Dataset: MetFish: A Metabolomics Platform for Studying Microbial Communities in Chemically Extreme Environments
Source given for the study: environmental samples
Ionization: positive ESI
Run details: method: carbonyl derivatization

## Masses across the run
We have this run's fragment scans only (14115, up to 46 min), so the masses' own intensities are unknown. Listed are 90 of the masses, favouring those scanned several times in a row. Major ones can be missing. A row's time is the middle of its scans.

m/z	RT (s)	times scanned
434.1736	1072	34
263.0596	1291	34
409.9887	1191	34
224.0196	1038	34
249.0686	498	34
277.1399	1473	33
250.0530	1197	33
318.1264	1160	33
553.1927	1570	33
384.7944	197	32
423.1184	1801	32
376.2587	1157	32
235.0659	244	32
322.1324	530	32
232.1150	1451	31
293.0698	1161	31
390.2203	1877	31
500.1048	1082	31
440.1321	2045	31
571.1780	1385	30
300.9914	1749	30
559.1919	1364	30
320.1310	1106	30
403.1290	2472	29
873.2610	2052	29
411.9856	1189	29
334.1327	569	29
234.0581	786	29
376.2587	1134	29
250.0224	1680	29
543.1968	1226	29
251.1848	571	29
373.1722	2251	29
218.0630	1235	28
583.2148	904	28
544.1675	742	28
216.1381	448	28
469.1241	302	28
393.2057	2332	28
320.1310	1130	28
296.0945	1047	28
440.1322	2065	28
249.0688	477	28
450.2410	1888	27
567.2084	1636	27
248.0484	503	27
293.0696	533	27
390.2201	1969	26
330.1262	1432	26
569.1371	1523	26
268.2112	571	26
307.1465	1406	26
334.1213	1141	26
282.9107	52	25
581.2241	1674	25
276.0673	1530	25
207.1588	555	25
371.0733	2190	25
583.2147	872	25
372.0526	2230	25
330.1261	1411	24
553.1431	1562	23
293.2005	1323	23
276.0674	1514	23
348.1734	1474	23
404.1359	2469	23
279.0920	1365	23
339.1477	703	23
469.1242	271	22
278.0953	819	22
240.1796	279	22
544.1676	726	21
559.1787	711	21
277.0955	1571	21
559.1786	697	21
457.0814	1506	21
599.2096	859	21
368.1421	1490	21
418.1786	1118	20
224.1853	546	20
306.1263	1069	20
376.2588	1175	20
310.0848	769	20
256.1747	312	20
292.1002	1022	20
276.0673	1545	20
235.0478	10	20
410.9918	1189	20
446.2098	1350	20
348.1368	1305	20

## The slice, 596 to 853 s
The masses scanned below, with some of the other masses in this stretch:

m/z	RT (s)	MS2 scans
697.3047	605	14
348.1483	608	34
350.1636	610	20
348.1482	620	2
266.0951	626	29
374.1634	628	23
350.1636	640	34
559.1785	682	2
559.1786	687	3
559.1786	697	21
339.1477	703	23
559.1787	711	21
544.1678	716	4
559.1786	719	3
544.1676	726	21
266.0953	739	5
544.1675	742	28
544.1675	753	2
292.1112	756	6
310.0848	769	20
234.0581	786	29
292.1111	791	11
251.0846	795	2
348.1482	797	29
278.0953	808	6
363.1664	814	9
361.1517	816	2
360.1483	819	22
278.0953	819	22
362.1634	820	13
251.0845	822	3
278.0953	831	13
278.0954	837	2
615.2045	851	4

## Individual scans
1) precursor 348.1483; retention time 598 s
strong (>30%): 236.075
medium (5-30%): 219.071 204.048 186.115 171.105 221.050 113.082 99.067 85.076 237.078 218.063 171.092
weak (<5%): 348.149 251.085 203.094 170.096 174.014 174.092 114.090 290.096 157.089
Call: By mass alone: 85.076 C4H9N2+. Candidate ion formulas, none certain: C16H22N5O2S+ 0.17.

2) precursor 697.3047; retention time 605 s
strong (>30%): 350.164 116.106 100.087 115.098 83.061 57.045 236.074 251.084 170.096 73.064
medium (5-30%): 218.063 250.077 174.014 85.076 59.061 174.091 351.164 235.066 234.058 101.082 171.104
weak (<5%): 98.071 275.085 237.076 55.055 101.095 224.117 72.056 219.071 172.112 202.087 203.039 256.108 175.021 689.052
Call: By mass alone: 85.076 C4H9N2+, 59.061 C2H7N2+, 57.045 C2H5N2+.

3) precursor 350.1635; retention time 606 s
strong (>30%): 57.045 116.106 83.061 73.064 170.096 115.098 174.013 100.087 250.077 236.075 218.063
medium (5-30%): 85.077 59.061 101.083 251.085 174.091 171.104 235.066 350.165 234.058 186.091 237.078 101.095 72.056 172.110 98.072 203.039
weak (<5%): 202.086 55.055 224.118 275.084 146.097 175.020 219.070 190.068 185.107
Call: Tentative composition C16H24N5O2S+.
Peaks: 55.055 C4H7+; 57.045 C2H5N2+; 59.061 C2H7N2+; 73.064 C4H9O+; 83.061 C4H7N2+; 85.077 C4H9N2+; 98.072 C4H8N3+; 100.087 C4H10N3+; 115.098 C4H11N4+; 170.096 C12H12N+ loss of C4H12N4O2S; 186.091 C12H12NO+ loss of C4H12N4OS; 203.039 C9H7N4S+ loss of C7H17NO2; 218.063 C12H12NOS+ loss of C4H12N4O; 234.058 C12H12NO2S+ loss of C4H12N4; 235.066 C10H11N4OS+ loss of C6H13NO; 250.077 C10H12N5OS+ loss of C6H12O; 251.085 C12H15N2O2S+ loss of C4H9N3; 275.084 C14H15N2O2S+ loss of C2H9N3; 350.165 C16H24N5O2S+ precursor

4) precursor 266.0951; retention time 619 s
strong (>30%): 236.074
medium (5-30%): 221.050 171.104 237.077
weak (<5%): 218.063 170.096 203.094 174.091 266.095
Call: Likely metal adduct ion.

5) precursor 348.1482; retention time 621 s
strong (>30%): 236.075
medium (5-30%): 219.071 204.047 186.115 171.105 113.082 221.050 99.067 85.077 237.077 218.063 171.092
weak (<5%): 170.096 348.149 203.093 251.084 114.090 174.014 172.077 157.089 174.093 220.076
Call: By mass alone: 85.077 C4H9N2+. Candidate ion formulas, none certain: C16H22N5O2S+ 0.16.

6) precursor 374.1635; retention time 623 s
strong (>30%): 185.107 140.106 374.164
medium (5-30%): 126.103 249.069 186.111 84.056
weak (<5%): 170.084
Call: Unassigned.

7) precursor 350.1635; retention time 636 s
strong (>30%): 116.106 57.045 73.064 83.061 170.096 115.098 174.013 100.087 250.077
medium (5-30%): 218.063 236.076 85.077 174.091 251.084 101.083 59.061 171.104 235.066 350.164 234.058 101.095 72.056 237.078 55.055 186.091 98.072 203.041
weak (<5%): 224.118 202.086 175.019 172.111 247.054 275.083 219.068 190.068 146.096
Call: Tentative composition C16H24N5O2S+.
Peaks: 55.055 C4H7+; 57.045 C2H5N2+; 59.061 C2H7N2+; 73.064 C4H9O+; 83.061 C4H7N2+; 85.077 C4H9N2+; 98.072 C4H8N3+; 100.087 C4H10N3+; 115.098 C4H11N4+; 170.096 C12H12N+ loss of C4H12N4O2S; 186.091 C12H12NO+ loss of C4H12N4OS; 218.063 C12H12NOS+ loss of C4H12N4O; 234.058 C12H12NO2S+ loss of C4H12N4; 235.066 C10H11N4OS+ loss of C6H13NO; 250.077 C10H12N5OS+ loss of C6H12O; 251.084 C12H15N2O2S+ loss of C4H9N3; 350.164 C16H24N5O2S+ precursor

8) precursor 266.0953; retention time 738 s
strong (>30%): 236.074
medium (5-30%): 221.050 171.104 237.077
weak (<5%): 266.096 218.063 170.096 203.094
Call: Likely metal adduct ion.

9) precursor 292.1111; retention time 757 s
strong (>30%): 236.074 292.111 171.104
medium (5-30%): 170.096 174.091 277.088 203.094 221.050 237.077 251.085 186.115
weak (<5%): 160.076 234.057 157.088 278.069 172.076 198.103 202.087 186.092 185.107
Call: Tentatively CC=NNS(=O)(=O)c1cccc2c(N(C)C)cccc12 (C14H17N3O2S, [M+H]+). Likely class: Naphthalenes.
Peaks: 170.096 C12H12N+ loss of C2H6N2O2S; 251.085 C12H15N2O2S+ loss of C2H3N; 292.111 C14H18N3O2S+ precursor
Possible structures for C14H17N3O2S [M+H]+ (probability): CC=NNS(=O)(=O)c1cccc2c(N(C)C)cccc12: 56%; none of these: 44%

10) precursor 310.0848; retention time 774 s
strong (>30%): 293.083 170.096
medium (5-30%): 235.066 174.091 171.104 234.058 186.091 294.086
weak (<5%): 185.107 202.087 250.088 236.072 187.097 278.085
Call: Likely calcium adduct ion: CaC9H21N3O4Cl+.

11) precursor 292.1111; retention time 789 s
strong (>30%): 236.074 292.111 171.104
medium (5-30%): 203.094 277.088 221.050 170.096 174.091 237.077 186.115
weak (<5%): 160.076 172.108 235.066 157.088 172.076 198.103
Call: Tentatively CC=NNS(=O)(=O)c1cccc2c(N(C)C)cccc12 (C14H17N3O2S, [M+H]+). Likely class: Naphthalenes.
Peaks: 160.076 C10H10NO+ loss of C4H8N2OS; 170.096 C12H12N+ loss of C2H6N2O2S; 292.111 C14H18N3O2S+ precursor
Possible structures for C14H17N3O2S [M+H]+ (probability): CC=NNS(=O)(=O)c1cccc2c(N(C)C)cccc12: 57%; none of these: 43%

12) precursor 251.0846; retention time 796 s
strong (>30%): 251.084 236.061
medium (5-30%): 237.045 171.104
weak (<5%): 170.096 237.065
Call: [M+H]+ of C12H14N2O2S, probably Dansylamide, CN(C)c1cccc2c(S(N)(=O)=O)cccc12. Likely class: Naphthalenes.
Peaks: 170.096 C12H12N+ loss of H3NO2S; 251.084 C12H15N2O2S+ precursor
Possible structures for C12H14N2O2S [M+H]+ (probability): Dansylamide, CN(C)c1cccc2c(S(N)(=O)=O)cccc12: 77%; none of these: 23%

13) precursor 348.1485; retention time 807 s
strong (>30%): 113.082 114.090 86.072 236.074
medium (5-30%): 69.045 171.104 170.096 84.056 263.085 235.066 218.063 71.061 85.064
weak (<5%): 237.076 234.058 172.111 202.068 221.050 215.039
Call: Ion C16H22N5O2S+, likely [M+H]+ of C16H21N5O2S; structure open.
Peaks: 69.045 C3H5N2+; 71.061 C3H7N2+; 84.056 C3H6N3+; 85.064 C5H9O+; 86.072 C3H8N3+; 113.082 C4H9N4+; 170.096 C12H12N+ loss of C4H10N4O2S; 235.066 C10H11N4OS+ loss of C6H11NO; 263.085 C13H15N2O2S+ loss of C3H7N3
Possible structures for C16H21N5O2S [M+H]+ (probability): CN(C)c1cccc2c(S(=O)(=O)CNNC3=NCCN3)cccc12 (in silico): 8%; CN(C)c1cccc2c(S(=O)(=O)N(C)NC3=NCCN3)cccc12 (in silico): 7%; none of these: 85%

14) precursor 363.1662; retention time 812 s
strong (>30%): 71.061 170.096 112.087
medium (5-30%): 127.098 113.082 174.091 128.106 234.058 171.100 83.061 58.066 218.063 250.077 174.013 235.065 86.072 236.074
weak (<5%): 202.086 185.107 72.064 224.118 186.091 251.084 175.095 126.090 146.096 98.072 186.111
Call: By mass alone: 71.061 C3H7N2+, 58.066 C3H8N+. Candidate ion formulas, none certain: C17H23N4O5+ 0.23.

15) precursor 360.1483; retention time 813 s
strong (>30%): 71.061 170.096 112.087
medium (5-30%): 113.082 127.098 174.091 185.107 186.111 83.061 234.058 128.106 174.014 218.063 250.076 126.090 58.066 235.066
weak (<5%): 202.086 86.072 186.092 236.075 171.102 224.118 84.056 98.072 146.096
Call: Tentative composition C19H23ClN3O2+. A better scan would help confirm this.
Peaks: 58.066 C3H8N+; 71.061 C3H7N2+; 83.061 C4H7N2+; 86.072 C3H8N3+; 112.087 C5H10N3+; 126.090 C7H12NO+; 128.106 C7H14NO+; 170.096 C12H12N+ loss of C7H11ClN2O2; 185.107 C12H13N2+ loss of C7H10ClNO2; 186.092 C12H12NO+ loss of C7H11ClN2O; 202.086 C12H12NO2+ loss of C7H11ClN2; 235.066 C12H12ClN2O+ loss of C7H11NO; 250.076 C12H13ClN3O+ loss of C7H10O

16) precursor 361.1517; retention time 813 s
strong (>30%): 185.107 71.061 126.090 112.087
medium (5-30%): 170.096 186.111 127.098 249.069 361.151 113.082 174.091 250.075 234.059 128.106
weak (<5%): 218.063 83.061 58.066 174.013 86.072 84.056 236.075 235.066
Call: By mass alone: 71.061 C3H7N2+. Candidate ion formulas, none certain: C17H21N4O5+ 0.10.

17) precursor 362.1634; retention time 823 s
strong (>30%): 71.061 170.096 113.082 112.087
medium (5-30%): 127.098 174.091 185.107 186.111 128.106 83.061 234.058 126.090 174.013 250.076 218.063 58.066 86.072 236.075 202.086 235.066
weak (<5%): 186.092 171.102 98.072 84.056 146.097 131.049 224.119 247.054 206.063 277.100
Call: Tentative composition C17H24N5O2S+.
Peaks: 58.066 C3H8N+; 71.061 C3H7N2+; 83.061 C4H7N2+; 84.056 C3H6N3+; 86.072 C3H8N3+; 98.072 C4H8N3+; 112.087 C5H10N3+; 113.082 C4H9N4+; 127.098 C5H11N4+; 170.096 C12H12N+ loss of C5H12N4O2S; 185.107 C12H13N2+ loss of C5H11N3O2S; 186.092 C12H12NO+ loss of C5H12N4OS; 202.086 C12H12NO2+ loss of C5H12N4S; 218.063 C12H12NOS+ loss of C5H12N4O; 234.058 C12H12NO2S+ loss of C5H12N4; 235.066 C10H11N4OS+ loss of C7H13NO; 250.076 C10H12N5OS+ loss of C7H12O

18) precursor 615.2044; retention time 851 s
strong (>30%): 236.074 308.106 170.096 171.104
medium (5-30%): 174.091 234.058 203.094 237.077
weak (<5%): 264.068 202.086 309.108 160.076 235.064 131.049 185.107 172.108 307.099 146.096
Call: Tentative composition C28H35N6O6S2+.
Peaks: 170.096 C12H12N+; 202.086 C12H12NO2+
Possible structures for C14H17N3O3S [2M+H]+ (probability): CC(=O)NNS(=O)(=O)c1cccc2c(N(C)C)cccc12 (in silico): 14%; CN(C)c1cccc2c(S(=O)(=O)NCC(N)=O)cccc12: 8%; none of these: 78%

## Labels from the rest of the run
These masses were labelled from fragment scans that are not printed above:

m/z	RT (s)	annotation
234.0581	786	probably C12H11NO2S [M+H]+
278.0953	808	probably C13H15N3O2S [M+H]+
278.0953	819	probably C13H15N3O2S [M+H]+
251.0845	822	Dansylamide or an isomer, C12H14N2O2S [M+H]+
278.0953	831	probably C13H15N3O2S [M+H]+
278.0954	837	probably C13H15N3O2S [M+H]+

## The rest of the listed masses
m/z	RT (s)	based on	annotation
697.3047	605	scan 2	not assigned
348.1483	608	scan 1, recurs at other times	not assigned (perhaps background, or a peak's tail)
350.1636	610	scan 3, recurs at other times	tentatively C16H24N5O2S+ (perhaps background, or a peak's tail)
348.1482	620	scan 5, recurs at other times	not assigned (perhaps background, or a peak's tail)
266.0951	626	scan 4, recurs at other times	probably a metal adduct ion (perhaps background, or a peak's tail)
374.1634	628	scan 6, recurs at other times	not assigned (perhaps background, or a peak's tail)
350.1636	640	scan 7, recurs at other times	tentatively C16H24N5O2S+ (perhaps background, or a peak's tail)
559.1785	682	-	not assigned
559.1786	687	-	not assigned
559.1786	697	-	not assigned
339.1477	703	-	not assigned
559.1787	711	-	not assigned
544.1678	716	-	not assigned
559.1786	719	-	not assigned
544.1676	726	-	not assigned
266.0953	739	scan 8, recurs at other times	probably a metal adduct ion (perhaps background, or a peak's tail)
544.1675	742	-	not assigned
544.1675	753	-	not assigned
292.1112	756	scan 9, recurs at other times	tentatively CC=NNS(=O)(=O)c1cccc2c(N(C)C)cccc12, C14H17N3O2S [M+H]+ (perhaps background, or a peak's tail)
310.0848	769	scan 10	probably a calcium adduct ion
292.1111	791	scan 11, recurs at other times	tentatively CC=NNS(=O)(=O)c1cccc2c(N(C)C)cccc12, C14H17N3O2S [M+H]+ (perhaps background, or a peak's tail)
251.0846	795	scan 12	likely Dansylamide, C12H14N2O2S [M+H]+
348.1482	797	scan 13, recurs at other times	probably C16H21N5O2S [M+H]+ (perhaps background, or a peak's tail)
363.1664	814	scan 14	not assigned
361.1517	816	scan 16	not assigned
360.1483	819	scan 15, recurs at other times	tentatively C19H23ClN3O2+ (perhaps background, or a peak's tail)
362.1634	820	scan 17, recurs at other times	tentatively C17H24N5O2S+ (perhaps background, or a peak's tail)
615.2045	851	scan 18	tentatively C28H35N6O6S2+